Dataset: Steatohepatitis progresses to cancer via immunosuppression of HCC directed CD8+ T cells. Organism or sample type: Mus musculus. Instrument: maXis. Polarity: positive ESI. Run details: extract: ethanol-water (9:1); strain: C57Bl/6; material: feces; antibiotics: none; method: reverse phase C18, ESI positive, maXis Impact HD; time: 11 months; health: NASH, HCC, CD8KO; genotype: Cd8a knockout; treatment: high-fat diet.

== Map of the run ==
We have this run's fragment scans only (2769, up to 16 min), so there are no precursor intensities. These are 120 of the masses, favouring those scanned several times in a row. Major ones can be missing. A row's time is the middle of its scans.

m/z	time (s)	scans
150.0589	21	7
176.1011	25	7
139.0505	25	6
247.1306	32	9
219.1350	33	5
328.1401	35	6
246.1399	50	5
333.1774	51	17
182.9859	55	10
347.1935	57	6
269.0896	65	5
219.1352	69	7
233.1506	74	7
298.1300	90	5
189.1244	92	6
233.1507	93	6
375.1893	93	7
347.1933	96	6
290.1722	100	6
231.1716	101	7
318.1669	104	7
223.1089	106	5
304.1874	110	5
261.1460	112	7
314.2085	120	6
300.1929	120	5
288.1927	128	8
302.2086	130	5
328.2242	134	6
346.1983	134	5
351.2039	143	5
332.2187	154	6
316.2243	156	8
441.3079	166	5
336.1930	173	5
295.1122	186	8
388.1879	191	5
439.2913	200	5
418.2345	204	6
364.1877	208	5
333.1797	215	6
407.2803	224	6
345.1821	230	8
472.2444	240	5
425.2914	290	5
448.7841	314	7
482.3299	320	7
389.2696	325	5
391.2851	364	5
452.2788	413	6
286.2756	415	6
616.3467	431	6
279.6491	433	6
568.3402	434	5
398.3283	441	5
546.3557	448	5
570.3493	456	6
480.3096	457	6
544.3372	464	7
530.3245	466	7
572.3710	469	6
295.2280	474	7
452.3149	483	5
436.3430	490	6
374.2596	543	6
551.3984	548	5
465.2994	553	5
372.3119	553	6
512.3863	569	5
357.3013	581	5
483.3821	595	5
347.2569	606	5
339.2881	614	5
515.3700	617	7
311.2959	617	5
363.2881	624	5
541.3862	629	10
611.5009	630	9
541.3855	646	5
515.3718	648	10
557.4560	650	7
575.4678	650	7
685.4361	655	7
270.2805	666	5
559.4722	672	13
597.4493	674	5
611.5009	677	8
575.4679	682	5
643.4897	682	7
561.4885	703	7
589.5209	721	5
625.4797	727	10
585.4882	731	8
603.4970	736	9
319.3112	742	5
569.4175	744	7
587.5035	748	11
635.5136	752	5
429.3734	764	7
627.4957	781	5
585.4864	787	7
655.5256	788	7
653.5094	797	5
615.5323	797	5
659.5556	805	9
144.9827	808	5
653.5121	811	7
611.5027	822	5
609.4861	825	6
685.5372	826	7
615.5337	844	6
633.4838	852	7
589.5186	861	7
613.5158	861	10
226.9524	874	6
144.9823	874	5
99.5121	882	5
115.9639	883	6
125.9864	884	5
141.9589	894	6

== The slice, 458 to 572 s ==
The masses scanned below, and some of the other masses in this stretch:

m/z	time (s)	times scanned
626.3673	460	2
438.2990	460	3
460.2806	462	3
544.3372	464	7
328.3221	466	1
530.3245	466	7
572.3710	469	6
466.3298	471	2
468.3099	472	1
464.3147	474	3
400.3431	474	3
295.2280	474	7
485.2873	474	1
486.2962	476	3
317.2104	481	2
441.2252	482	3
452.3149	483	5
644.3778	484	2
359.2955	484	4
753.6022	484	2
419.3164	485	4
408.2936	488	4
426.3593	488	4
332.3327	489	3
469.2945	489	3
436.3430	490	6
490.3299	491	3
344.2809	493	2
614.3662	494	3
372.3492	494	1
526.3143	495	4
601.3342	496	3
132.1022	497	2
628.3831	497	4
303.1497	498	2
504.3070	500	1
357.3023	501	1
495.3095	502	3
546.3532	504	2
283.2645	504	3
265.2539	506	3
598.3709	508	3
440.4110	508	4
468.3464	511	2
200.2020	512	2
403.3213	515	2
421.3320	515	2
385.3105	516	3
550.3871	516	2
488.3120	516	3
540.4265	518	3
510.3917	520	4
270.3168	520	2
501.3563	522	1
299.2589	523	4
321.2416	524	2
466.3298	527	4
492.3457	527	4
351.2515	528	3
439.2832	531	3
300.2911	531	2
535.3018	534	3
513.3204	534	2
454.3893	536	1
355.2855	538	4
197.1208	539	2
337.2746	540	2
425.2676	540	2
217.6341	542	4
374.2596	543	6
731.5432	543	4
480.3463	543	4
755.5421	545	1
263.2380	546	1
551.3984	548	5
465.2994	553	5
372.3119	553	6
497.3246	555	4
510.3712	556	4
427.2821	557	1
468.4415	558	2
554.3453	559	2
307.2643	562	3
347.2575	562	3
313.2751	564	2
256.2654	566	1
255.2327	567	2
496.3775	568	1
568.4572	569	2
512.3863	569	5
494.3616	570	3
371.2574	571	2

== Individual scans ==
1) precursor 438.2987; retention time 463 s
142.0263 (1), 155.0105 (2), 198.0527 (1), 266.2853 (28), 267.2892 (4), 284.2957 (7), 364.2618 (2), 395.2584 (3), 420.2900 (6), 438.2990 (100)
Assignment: C21H44NO6P, [M+H]+: LPE O-16:1 or an isomer (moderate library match).
Peak assignments: 438.2990 precursor; 420.2900 C21H43NO5P+; 364.2618 C18H39NO4P+; 284.2957 C18H38NO+; 266.2853 C18H36N+; 198.0527 C5H13NO5P+; 155.0105 C3H8O5P+; 142.0263 C2H9NO4P+

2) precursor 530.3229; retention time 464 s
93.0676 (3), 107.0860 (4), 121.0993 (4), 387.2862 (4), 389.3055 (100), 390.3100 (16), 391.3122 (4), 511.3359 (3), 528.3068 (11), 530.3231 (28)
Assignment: Level 3: LPE 22:4 | C27H48NO7P | [M+H]+. Double-bond position and branching are not determined.
Peak assignments: 530.3231 precursor; 389.3055 C25H41O3+; 387.2862 C25H39O3+; 107.0860 C8H11+

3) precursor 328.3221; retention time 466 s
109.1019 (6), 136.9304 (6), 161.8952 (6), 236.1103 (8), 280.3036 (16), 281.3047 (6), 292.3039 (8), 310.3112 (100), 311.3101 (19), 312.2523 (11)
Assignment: Ion formula C20H42NO2+; adduct and structure open. Estimated probability 0.91.
Ranked candidates for C20H41NO2 [M+H]+: N,N-Dimethylsphingosine, CCCCCCCCCCCCCC=CC(O)C(CO)N(C)C, p=10%; not listed, p=90%
Peak assignments: 310.3112 C20H40NO+; 109.1019 C8H13+

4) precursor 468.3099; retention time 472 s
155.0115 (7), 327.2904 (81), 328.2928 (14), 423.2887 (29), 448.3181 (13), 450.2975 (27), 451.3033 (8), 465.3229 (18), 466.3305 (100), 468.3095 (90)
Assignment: [M+H]+ of LPE 17:0, C22H46NO7P (rule-based lipid annotation).
Peak assignments: 468.3095 precursor; 450.2975 C22H45NO6P+; 423.2887 C21H44O6P+; 327.2904 C20H39O3+

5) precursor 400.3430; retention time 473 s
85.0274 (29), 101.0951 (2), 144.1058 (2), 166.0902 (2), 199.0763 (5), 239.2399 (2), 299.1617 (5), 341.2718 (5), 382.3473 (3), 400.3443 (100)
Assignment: Ion formula C23H46NO4+; adduct and structure open. Estimated probability 1.00. Likely class: Fatty Acyls.
Peak assignments: 400.3443 precursor; 341.2718 C20H37O4+; 101.0951 C6H13O+; 85.0274 C4H5O2+

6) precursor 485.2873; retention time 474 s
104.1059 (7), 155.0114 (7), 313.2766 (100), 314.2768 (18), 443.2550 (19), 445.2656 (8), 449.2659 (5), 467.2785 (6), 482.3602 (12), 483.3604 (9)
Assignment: C22H45O9P, [M+H]+: LPG 16:0 or an isomer (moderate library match). Branching and the place of the chain on the backbone are not determined.
Peak assignments: 449.2659 C22H42O7P+; 313.2766 C19H37O3+

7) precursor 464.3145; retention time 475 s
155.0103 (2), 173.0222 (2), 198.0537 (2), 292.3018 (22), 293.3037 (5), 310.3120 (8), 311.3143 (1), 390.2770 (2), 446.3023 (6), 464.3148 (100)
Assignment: Likely formula C23H46NO6P ([M+H]+, ion C23H47NO6P+). Estimated probability 0.97. Likely class: Glycerophospholipids.
Ranked candidates for C23H46NO6P [M+H]+: CCCCCC=CCC=CCCCCCCCCNCCOP(=O)(O)OCC(O)CO (in silico), p=14%; not listed, p=86%
Peak assignments: 464.3148 precursor; 446.3023 C23H45NO5P+; 390.2770 C20H41NO4P+; 310.3120 C20H40NO+; 292.3018 C20H38N+; 155.0103 C3H8O5P+

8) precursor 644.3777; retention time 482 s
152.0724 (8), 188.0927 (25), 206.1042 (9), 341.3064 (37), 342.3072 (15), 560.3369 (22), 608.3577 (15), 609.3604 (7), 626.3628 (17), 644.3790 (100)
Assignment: Likely formula C29H58NO12P ([M+H]+, ion C29H59NO12P+). Estimated probability 0.91. Likely class: Glycerophospholipids.
Ranked candidates for C29H58NO12P [M+H]+: CCCCCCCCCCCCCCCCCC(=O)OCC(O)COP(=O)(O)OCCNCC1(O)OCC(O)C(O)C1O, p=32%; CCCCCCCCCCCCCCCCCC(=O)OC(CO)COP(=O)(O)OCCNCC1(O)OCC(O)C(O)C1O, p=17%; not listed, p=51%
Peak assignments: 644.3790 precursor; 626.3628 C29H57NO11P+; 608.3577 C29H55NO10P+; 560.3369 C28H51NO8P+; 341.3064 C21H41O3+; 206.1042 C8H16NO5+; 188.0927 C8H14NO4+; 152.0724 C8H10NO2+

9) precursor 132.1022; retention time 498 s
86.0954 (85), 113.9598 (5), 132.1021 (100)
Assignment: Likely formula C6H13NO2 ([M+H]+, ion C6H14NO2+). Estimated probability 0.99.
Ranked candidates for C6H13NO2 [M+H]+: Leucine, CC(C)CC(N)C(=O)O, p=23%; Isoleucine, CCC(C)C(N)C(=O)O, p=10%; not listed, p=67%
Peak assignments: 132.1021 precursor; 86.0954 C5H12N+

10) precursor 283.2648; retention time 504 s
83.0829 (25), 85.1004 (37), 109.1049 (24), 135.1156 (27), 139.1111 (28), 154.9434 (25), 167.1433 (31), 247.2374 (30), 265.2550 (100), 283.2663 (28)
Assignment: Ion formula C18H35O2+; adduct and structure open. Estimated probability 0.98.
Peak assignments: 283.2663 precursor; 265.2550 C18H33O+; 167.1433 C11H19O+; 139.1111 C9H15O+; 135.1156 C10H15+; 85.1004 C6H13+

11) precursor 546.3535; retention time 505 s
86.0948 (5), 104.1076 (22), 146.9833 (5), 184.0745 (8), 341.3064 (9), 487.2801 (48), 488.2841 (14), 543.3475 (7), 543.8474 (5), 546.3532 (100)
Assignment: Level 3: C26H54NO7P | [M+Na]+ | LPC 18:0 or isomer.
Peak assignments: 546.3532 precursor; 487.2801 C23H45NaO7P+; 341.3064 C21H41O3+; 104.1076 C5H14NO+; 86.0948 C5H12N+

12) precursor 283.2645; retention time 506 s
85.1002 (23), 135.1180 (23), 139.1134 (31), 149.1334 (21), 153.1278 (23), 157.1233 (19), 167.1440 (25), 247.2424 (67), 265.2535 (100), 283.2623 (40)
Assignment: Ion formula C18H35O2+; adduct and structure open. Estimated probability 1.00.
Peak assignments: 283.2623 precursor; 265.2535 C18H33O+; 247.2424 C18H31+; 167.1440 C11H19O+; 157.1233 C9H17O2+; 153.1278 C10H17O+; 149.1334 C11H17+; 139.1134 C9H15O+; 135.1180 C10H15+; 85.1002 C6H13+

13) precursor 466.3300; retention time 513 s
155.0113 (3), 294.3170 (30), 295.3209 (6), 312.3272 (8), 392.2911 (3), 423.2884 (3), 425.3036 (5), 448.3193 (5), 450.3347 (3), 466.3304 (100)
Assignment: Likely formula C23H48NO6P ([M+H]+, ion C23H49NO6P+). Estimated probability 0.95.
Ranked candidates for C23H48NO6P [M+H]+: CCCCCCCCC=CCCCCCCCCNCCOP(=O)(O)OCC(O)CO (in silico), p=9%; not listed, p=91%
Peak assignments: 448.3193 C23H47NO5P+; 425.3036 C21H46O6P+; 423.2884 C21H44O6P+; 392.2911 C20H43NO4P+; 312.3272 C20H42NO+; 294.3170 C20H40N+

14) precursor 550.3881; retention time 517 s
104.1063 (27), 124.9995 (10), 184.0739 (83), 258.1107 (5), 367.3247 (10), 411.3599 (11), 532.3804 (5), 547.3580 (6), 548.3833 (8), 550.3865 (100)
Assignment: lysophosphatidylcholine; LPC 20:1; C28H56NO7P; [M+H]+. Double-bond position and branching are not determined.
Peak assignments: 550.3865 precursor; 532.3804 C28H55NO6P+; 124.9995 C2H6O4P+; 104.1063 C5H14NO+

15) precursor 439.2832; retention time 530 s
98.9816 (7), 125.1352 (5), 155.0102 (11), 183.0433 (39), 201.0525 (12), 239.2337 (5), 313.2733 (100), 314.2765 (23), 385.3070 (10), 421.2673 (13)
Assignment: Likely formula C21H43O7P ([M+H]+, ion C21H44O7P+). Estimated probability 0.97.
Ranked candidates for C21H43O7P [M+H]+: CCCCCCCCCCCCCCCC(=O)OCC(O)COP(=O)(O)OCC, p=48%; CCCCCCCCCCCCCCCC(=O)OCC(O)COP(=O)(OC)OC, p=16%; not listed, p=36%
Peak assignments: 421.2673 C21H42O6P+; 313.2733 C19H37O3+; 201.0525 C5H14O6P+; 155.0102 C3H8O5P+

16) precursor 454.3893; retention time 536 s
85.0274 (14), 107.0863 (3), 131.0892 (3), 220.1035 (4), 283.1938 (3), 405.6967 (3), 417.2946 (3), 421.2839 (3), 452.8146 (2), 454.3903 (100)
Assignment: Ion formula C27H52NO4+; adduct and structure open. This scan alone may not settle the call.

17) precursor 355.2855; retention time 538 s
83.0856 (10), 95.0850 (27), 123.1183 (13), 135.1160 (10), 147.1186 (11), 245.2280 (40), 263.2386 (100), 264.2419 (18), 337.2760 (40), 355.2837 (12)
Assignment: [M+H]+ of C21H38O4. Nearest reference: MG 18:2; the fit is partial. Class: monoacylglycerol.
Peak assignments: 355.2837 precursor; 337.2760 C21H37O3+; 263.2386 C18H31O+; 245.2280 C18H29+; 147.1186 C11H15+; 135.1160 C10H15+; 123.1183 C9H15+; 95.0850 C7H11+; 83.0856 C6H11+

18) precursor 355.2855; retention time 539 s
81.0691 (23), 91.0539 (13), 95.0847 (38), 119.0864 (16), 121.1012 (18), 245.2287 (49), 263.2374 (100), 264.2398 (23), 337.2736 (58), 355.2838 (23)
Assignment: Tentative: MG 18:2 (C21H38O4, [M+H]+).
Peak assignments: 355.2838 precursor; 337.2736 C21H37O3+; 263.2374 C18H31O+; 245.2287 C18H29+; 121.1012 C9H13+; 119.0864 C9H11+; 95.0847 C7H11+; 91.0539 C7H7+; 81.0691 C6H9+

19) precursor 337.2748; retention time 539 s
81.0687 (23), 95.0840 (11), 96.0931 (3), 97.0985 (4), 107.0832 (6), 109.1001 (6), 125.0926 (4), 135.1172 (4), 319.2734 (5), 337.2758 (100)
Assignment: Comes out with scan 17, and together they fit one molecule, C21H38O4, as [M+H]+ there and [M+H-H2O]+ here. That would make the ion C21H37O3+.
Ranked candidates for C21H36O3 [M+H]+: Pregnanetriol, CC(O)C1(O)CCC2C3CCC4CC(O)CCC4(C)C3CCC21C, p=35%; CCC1(O)CCC2C3CCC4(O)CC(O)CCC4(C)C3CCC21C, p=7%; not listed, p=58%
Peak assignments: 337.2758 precursor; 135.1172 C10H15+; 109.1001 C8H13+; 95.0840 C7H11+; 81.0687 C6H9+

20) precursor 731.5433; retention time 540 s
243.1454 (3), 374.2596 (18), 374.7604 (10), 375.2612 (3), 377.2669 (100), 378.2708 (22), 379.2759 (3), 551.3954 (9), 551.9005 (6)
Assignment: Ion formula C42H76NaO8+; adduct and structure open. Estimated probability 0.99.

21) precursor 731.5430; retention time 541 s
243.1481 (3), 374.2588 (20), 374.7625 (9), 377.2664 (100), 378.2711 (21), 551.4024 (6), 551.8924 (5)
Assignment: Ion formula C42H76NaO8+; adduct and structure open. Estimated probability 0.99.

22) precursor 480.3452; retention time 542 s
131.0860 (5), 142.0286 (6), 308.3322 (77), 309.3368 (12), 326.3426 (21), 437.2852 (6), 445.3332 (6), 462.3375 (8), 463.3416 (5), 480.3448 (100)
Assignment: Tentatively the lipid LPE O-19:1 (C24H50NO6P, [M+H]+). Estimated probability 0.74.
Peak assignments: 480.3448 precursor; 462.3375 C24H49NO5P+; 326.3426 C21H44NO+; 308.3322 C21H42N+; 131.0860 C10H11+

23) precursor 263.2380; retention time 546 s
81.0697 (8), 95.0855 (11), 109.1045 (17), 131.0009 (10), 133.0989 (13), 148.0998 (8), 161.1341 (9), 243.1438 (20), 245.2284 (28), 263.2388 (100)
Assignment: Ion formula C18H31O+; adduct and structure open.

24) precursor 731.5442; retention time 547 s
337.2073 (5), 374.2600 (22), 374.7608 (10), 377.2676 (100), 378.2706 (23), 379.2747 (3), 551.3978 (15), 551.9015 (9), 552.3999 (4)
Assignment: Ion formula C42H76NaO8+; adduct and structure open. Estimated probability 0.99.

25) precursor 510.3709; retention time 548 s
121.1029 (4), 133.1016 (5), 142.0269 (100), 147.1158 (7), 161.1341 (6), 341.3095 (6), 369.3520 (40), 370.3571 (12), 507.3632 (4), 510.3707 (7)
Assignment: [M+H]+ of C29H52NO4P; probably CC(C)CCCC(C)C1CCC2C3CC=C4CC(OP(=O)(O)OCCN)CCC4(C)C3CCC12C or a near isomer. Estimated probability 0.75. Likely class: Steroids and steroid derivatives.
Ranked candidates for C29H52NO4P [M+H]+: CC(C)CCCC(C)C1CCC2C3CC=C4CC(OP(=O)(O)OCCN)CCC4(C)C3CCC12C, p=34%; not listed, p=66%
Peak assignments: 510.3707 precursor; 369.3520 C27H45+; 161.1341 C12H17+; 147.1158 C11H15+; 142.0269 C2H9NO4P+; 133.1016 C10H13+

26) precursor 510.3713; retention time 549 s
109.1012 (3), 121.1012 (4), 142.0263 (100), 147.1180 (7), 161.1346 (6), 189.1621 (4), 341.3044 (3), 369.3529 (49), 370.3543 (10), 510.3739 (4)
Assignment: Level 3: C29H52NO4P | [M+H]+ | CC(C)CCCC(C)C1CCC2C3CC=C4CC(OP(=O)(O)OCCN)CCC4(C)C3CCC12C or isomer.
Peak assignments: 510.3739 precursor; 369.3529 C27H45+; 189.1621 C14H21+; 147.1180 C11H15+; 142.0263 C2H9NO4P+; 121.1012 C9H13+; 109.1012 C8H13+

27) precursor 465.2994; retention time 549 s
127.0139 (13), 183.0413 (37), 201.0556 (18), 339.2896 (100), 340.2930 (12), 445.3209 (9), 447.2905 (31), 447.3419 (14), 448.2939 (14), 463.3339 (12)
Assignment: Likely formula C23H45O7P ([M+H]+, ion C23H46O7P+). Estimated probability 0.93. Likely class: Glycerophospholipids.
Ranked candidates for C23H45O7P [M+H]+: CCCCCCCCC=CCCCCCCCC(=O)OCC(O)COP(=O)(O)OCC, p=50%; CCCCCCCCC=CCCCCCCCC(=O)OCC(O)COP(=O)(OC)OC, p=18%; not listed, p=32%
Peak assignments: 447.2905 C23H44O6P+; 339.2896 C21H39O3+; 183.0413 C5H12O5P+; 127.0139 C2H8O4P+

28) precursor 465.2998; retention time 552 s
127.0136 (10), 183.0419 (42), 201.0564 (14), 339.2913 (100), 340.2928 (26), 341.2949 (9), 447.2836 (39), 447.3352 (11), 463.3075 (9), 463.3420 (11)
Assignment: Likely formula C23H45O7P ([M+H]+, ion C23H46O7P+). Estimated probability 0.92. Likely class: Glycerophospholipids.
Ranked candidates for C23H45O7P [M+H]+: CCCCCCCCC=CCCCCCCCC(=O)OCC(O)COP(=O)(O)OCC, p=50%; CCCCCCCCC=CCCCCCCCC(=O)OCC(O)COP(=O)(OC)OC, p=18%; not listed, p=32%
Peak assignments: 447.2836 C23H44O6P+; 339.2913 C21H39O3+; 183.0419 C5H12O5P+

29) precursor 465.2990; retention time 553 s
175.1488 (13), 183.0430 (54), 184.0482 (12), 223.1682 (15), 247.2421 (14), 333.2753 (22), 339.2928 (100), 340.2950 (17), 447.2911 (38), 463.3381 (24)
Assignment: Best ion formula, uncertain: C23H46O7P+. Estimated probability 0.70. Likely class: Glycerophospholipids.
Ranked candidates for C23H45O7P [M+H]+: CCCCCCCCC=CCCCCCCCC(=O)OCC(O)COP(=O)(O)OCC, p=38%; CCCCCCCCC=CCCCCCCCC(=O)OCC(O)COP(=O)(OC)OC, p=22%; not listed, p=40%
Peak assignments: 447.2911 C23H44O6P+; 339.2928 C21H39O3+; 247.2421 C18H31+; 223.1682 C14H23O2+; 175.1488 C13H19+

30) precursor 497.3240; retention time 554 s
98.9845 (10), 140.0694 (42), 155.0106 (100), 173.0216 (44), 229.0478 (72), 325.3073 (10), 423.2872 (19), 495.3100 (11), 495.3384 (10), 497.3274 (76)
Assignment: Tentatively the lipid LPG O-18:1 (C24H49O8P, [M+H]+). Estimated probability 0.52.
Peak assignments: 497.3274 precursor; 423.2872 C21H44O6P+; 325.3073 C21H41O2+; 173.0216 C3H10O6P+; 155.0106 C3H8O5P+; 98.9845 H4O4P+

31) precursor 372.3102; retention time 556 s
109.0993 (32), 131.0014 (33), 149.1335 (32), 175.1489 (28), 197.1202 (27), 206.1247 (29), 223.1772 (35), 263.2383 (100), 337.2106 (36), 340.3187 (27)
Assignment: Best ion formula, uncertain: C21H42NO4+.

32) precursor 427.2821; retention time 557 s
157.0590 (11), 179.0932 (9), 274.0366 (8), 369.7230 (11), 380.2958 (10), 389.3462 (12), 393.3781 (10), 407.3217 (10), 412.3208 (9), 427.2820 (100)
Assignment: Ion formula C25H40NaO4+; adduct and structure open. Another ion of the same compound would help confirm this.

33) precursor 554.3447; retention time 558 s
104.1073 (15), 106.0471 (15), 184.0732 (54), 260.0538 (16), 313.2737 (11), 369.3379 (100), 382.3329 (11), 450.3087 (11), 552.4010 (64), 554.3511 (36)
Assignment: Tentatively the lipid LPS 20:0 (C26H52NO9P, [M+H]+). This scan alone may not settle the call. Estimated probability 0.53.
Peak assignments: 554.3511 precursor; 382.3329 C23H44NO3+; 369.3379 C23H45O3+; 313.2737 C19H37O3+; 184.0732 C5H15NO4P+; 104.1073 C5H14NO+

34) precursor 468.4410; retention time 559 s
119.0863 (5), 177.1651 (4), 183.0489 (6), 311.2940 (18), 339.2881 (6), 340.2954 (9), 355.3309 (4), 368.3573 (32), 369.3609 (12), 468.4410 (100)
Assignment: Ion formula C29H58NO3+; adduct and structure open. Estimated probability 0.98. Likely class: Fatty Acyls. This scan alone may not settle the call.
Peak assignments: 468.4410 precursor; 339.2881 C21H39O3+; 311.2940 C20H39O2+; 177.1651 C13H21+; 119.0863 C9H11+

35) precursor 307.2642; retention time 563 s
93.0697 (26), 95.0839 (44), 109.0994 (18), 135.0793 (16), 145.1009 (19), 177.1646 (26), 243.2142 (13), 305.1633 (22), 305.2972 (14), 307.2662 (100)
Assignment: Ion formula C20H35O2+; adduct and structure open. Some main peaks are unassigned, so the spectrum may be mixed.

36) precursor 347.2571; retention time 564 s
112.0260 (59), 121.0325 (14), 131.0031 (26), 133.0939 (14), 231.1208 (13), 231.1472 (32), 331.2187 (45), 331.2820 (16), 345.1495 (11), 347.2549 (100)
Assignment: Best ion formula, uncertain: C22H35O3+. This scan alone may not settle the call. Some main peaks are unassigned, so the spectrum may be mixed.

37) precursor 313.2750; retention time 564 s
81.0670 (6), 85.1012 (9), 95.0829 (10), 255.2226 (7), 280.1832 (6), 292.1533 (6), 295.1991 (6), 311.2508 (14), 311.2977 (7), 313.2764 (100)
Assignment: Best ion formula, uncertain: C19H37O3+. This scan alone may not settle the call.

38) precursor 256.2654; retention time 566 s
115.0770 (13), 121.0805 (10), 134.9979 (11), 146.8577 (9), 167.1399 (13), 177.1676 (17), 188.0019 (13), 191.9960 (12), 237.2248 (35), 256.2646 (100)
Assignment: Best ion formula, uncertain: C16H34NO+. This scan alone may not settle the call. Some main peaks are unassigned, so the spectrum may be mixed.

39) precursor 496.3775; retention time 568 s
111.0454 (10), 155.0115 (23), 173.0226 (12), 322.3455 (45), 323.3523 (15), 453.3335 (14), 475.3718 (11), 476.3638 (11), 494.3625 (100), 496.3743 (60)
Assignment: Best ion formula, uncertain: C25H55NO6P+. This scan alone may not settle the call.

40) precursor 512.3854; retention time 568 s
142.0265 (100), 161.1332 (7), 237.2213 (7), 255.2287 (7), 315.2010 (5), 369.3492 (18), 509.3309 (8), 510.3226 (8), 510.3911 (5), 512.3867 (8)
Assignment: Likely formula C29H54NO4P ([M+H]+, ion C29H55NO4P+). This scan alone may not settle the call. Estimated probability 0.76.
Ranked candidates for C29H54NO4P [M+H]+: CC(C)CCCC(C)C1CCC2C3CCC4CC(OP(=O)(O)OCCN)CCC4(C)C3CCC12C (in silico), p=12%; not listed, p=88%
Peak assignments: 512.3867 precursor; 369.3492 C27H45+; 237.2213 C16H29O+; 161.1332 C12H17+; 142.0265 C2H9NO4P+

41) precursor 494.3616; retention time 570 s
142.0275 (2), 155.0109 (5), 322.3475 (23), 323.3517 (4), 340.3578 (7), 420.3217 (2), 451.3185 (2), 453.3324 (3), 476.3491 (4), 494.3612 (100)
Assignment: Level 3: C25H52NO6P | [M+H]+ | LPE O-20:1 or isomer. Belongs to ether lysophosphatidylethanolamine.
Peak assignments: 494.3612 precursor; 476.3491 C25H51NO5P+; 420.3217 C22H47NO4P+; 340.3578 C22H46NO+; 322.3475 C22H44N+; 155.0109 C3H8O5P+

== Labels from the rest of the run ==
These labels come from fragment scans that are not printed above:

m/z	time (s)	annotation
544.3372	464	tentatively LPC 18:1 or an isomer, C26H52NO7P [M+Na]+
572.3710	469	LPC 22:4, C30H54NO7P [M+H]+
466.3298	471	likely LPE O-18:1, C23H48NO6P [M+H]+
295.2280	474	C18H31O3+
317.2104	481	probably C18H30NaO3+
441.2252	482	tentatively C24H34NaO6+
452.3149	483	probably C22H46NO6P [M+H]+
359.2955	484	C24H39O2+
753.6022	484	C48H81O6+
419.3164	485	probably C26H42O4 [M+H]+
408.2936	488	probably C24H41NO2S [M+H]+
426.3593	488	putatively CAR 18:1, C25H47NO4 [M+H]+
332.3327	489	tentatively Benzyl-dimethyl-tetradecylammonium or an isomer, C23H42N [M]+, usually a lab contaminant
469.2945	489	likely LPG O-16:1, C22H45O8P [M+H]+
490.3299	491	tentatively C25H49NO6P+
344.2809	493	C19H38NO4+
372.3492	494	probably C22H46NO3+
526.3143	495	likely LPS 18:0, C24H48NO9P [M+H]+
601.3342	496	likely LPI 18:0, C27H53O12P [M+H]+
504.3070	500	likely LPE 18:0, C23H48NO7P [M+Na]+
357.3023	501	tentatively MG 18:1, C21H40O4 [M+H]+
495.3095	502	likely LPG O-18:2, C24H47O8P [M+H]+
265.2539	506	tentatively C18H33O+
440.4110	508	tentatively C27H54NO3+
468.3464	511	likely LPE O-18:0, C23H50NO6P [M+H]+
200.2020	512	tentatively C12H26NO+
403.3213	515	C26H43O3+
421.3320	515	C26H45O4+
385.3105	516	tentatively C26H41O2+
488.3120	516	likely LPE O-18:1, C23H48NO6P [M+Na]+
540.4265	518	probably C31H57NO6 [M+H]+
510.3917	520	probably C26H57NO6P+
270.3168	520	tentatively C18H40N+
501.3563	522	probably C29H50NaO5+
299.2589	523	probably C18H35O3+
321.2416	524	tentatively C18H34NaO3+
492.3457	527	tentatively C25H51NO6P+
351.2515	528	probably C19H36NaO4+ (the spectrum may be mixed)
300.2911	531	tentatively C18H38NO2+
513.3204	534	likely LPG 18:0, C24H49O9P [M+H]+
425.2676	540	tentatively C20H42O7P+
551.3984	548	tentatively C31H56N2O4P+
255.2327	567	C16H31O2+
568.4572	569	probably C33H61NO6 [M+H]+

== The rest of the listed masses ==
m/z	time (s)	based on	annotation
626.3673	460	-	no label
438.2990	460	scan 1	tentatively LPE O-16:1 or an isomer, C21H44NO6P [M+H]+
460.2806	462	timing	probably [M+Na]+ of the molecule that gives 438.2990 (tentatively LPE O-16:1 or an isomer)
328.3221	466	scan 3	C20H42NO2+
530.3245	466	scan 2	LPE 22:4, C27H48NO7P [M+H]+
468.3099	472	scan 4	LPE 17:0, C22H46NO7P [M+H]+
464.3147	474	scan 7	probably C23H46NO6P [M+H]+
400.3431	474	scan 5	C23H46NO4+
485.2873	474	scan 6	tentatively LPG 16:0 or an isomer, C22H45O9P [M+H]+
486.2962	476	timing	probably [M+Na]+ of the molecule that gives 464.3147 (C23H46NO6P)
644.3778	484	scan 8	probably C29H58NO12P [M+H]+
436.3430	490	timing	probably [M+NH4]+ of the molecule that gives 419.3164 (C26H42O4)
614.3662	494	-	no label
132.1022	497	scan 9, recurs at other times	probably C6H13NO2 [M+H]+ (perhaps background, or a peak's tail)
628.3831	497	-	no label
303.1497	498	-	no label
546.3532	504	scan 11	tentatively LPC 18:0 or an isomer, C26H54NO7P [M+Na]+
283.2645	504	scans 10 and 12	C18H35O2+
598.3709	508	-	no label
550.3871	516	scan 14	LPC 20:1, C28H56NO7P [M+H]+
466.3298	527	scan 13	probably C23H48NO6P [M+H]+
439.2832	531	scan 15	probably C21H43O7P [M+H]+
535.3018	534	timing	probably [M+Na]+ of the molecule that gives 513.3204 (likely LPG 18:0)
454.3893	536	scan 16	probably C27H52NO4+
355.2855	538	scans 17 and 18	tentatively MG 18:2 or an isomer, C21H38O4 [M+H]+
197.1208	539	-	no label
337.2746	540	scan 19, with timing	probably [M+H-H2O]+ of the molecule that gives 355.2855 (tentatively MG 18:2 or an isomer)
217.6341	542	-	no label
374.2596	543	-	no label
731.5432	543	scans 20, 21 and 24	C42H76NaO8+
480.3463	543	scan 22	tentatively LPE O-19:1, C24H50NO6P [M+H]+
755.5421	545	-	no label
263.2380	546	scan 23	probably C18H31O+
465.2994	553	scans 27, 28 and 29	probably C23H45O7P [M+H]+
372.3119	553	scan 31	tentatively C21H42NO4+
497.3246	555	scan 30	tentatively LPG O-18:1, C24H49O8P [M+H]+
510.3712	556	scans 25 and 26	likely CC(C)CCCC(C)C1CCC2C3CC=C4CC(OP(=O)(O)OCCN)CCC4(C)C3CCC12C or an isomer, C29H52NO4P [M+H]+
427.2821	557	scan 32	probably C25H40NaO4+
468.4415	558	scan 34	probably C29H58NO3+
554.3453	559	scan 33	tentatively LPS 20:0, C26H52NO9P [M+H]+
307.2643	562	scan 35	probably C20H35O2+ (the spectrum may be mixed)
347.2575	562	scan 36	tentatively C22H35O3+ (the spectrum may be mixed)
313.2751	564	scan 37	tentatively C19H37O3+
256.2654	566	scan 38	tentatively C16H34NO+ (the spectrum may be mixed)
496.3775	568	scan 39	tentatively C25H55NO6P+
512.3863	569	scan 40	probably C29H54NO4P [M+H]+
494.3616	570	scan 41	tentatively LPE O-20:1 or an isomer, C25H52NO6P [M+H]+
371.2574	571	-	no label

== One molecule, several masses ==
- At 460 s, 2 masses probably come from one molecule, tentatively LPE O-16:1 or an isomer (C21H44NO6P): 438.2990 [M+H]+ and 460.2806 [M+Na]+.
- At 474 s, 2 masses probably come from one molecule, C23H46NO6P: 464.3147 [M+H]+ and 486.2962 [M+Na]+.
- At 485 s, 2 masses probably come from one molecule, C26H42O4: 419.3164 [M+H]+ and 436.3430 [M+NH4]+.
- At 534 s, 2 masses probably come from one molecule, likely LPG 18:0 (C24H49O9P): 513.3204 [M+H]+ and 535.3018 [M+Na]+.
- At 538 s, 2 masses probably come from one molecule, tentatively MG 18:2 or an isomer (C21H38O4): 355.2855 [M+H]+ and 337.2746 [M+H-H2O]+.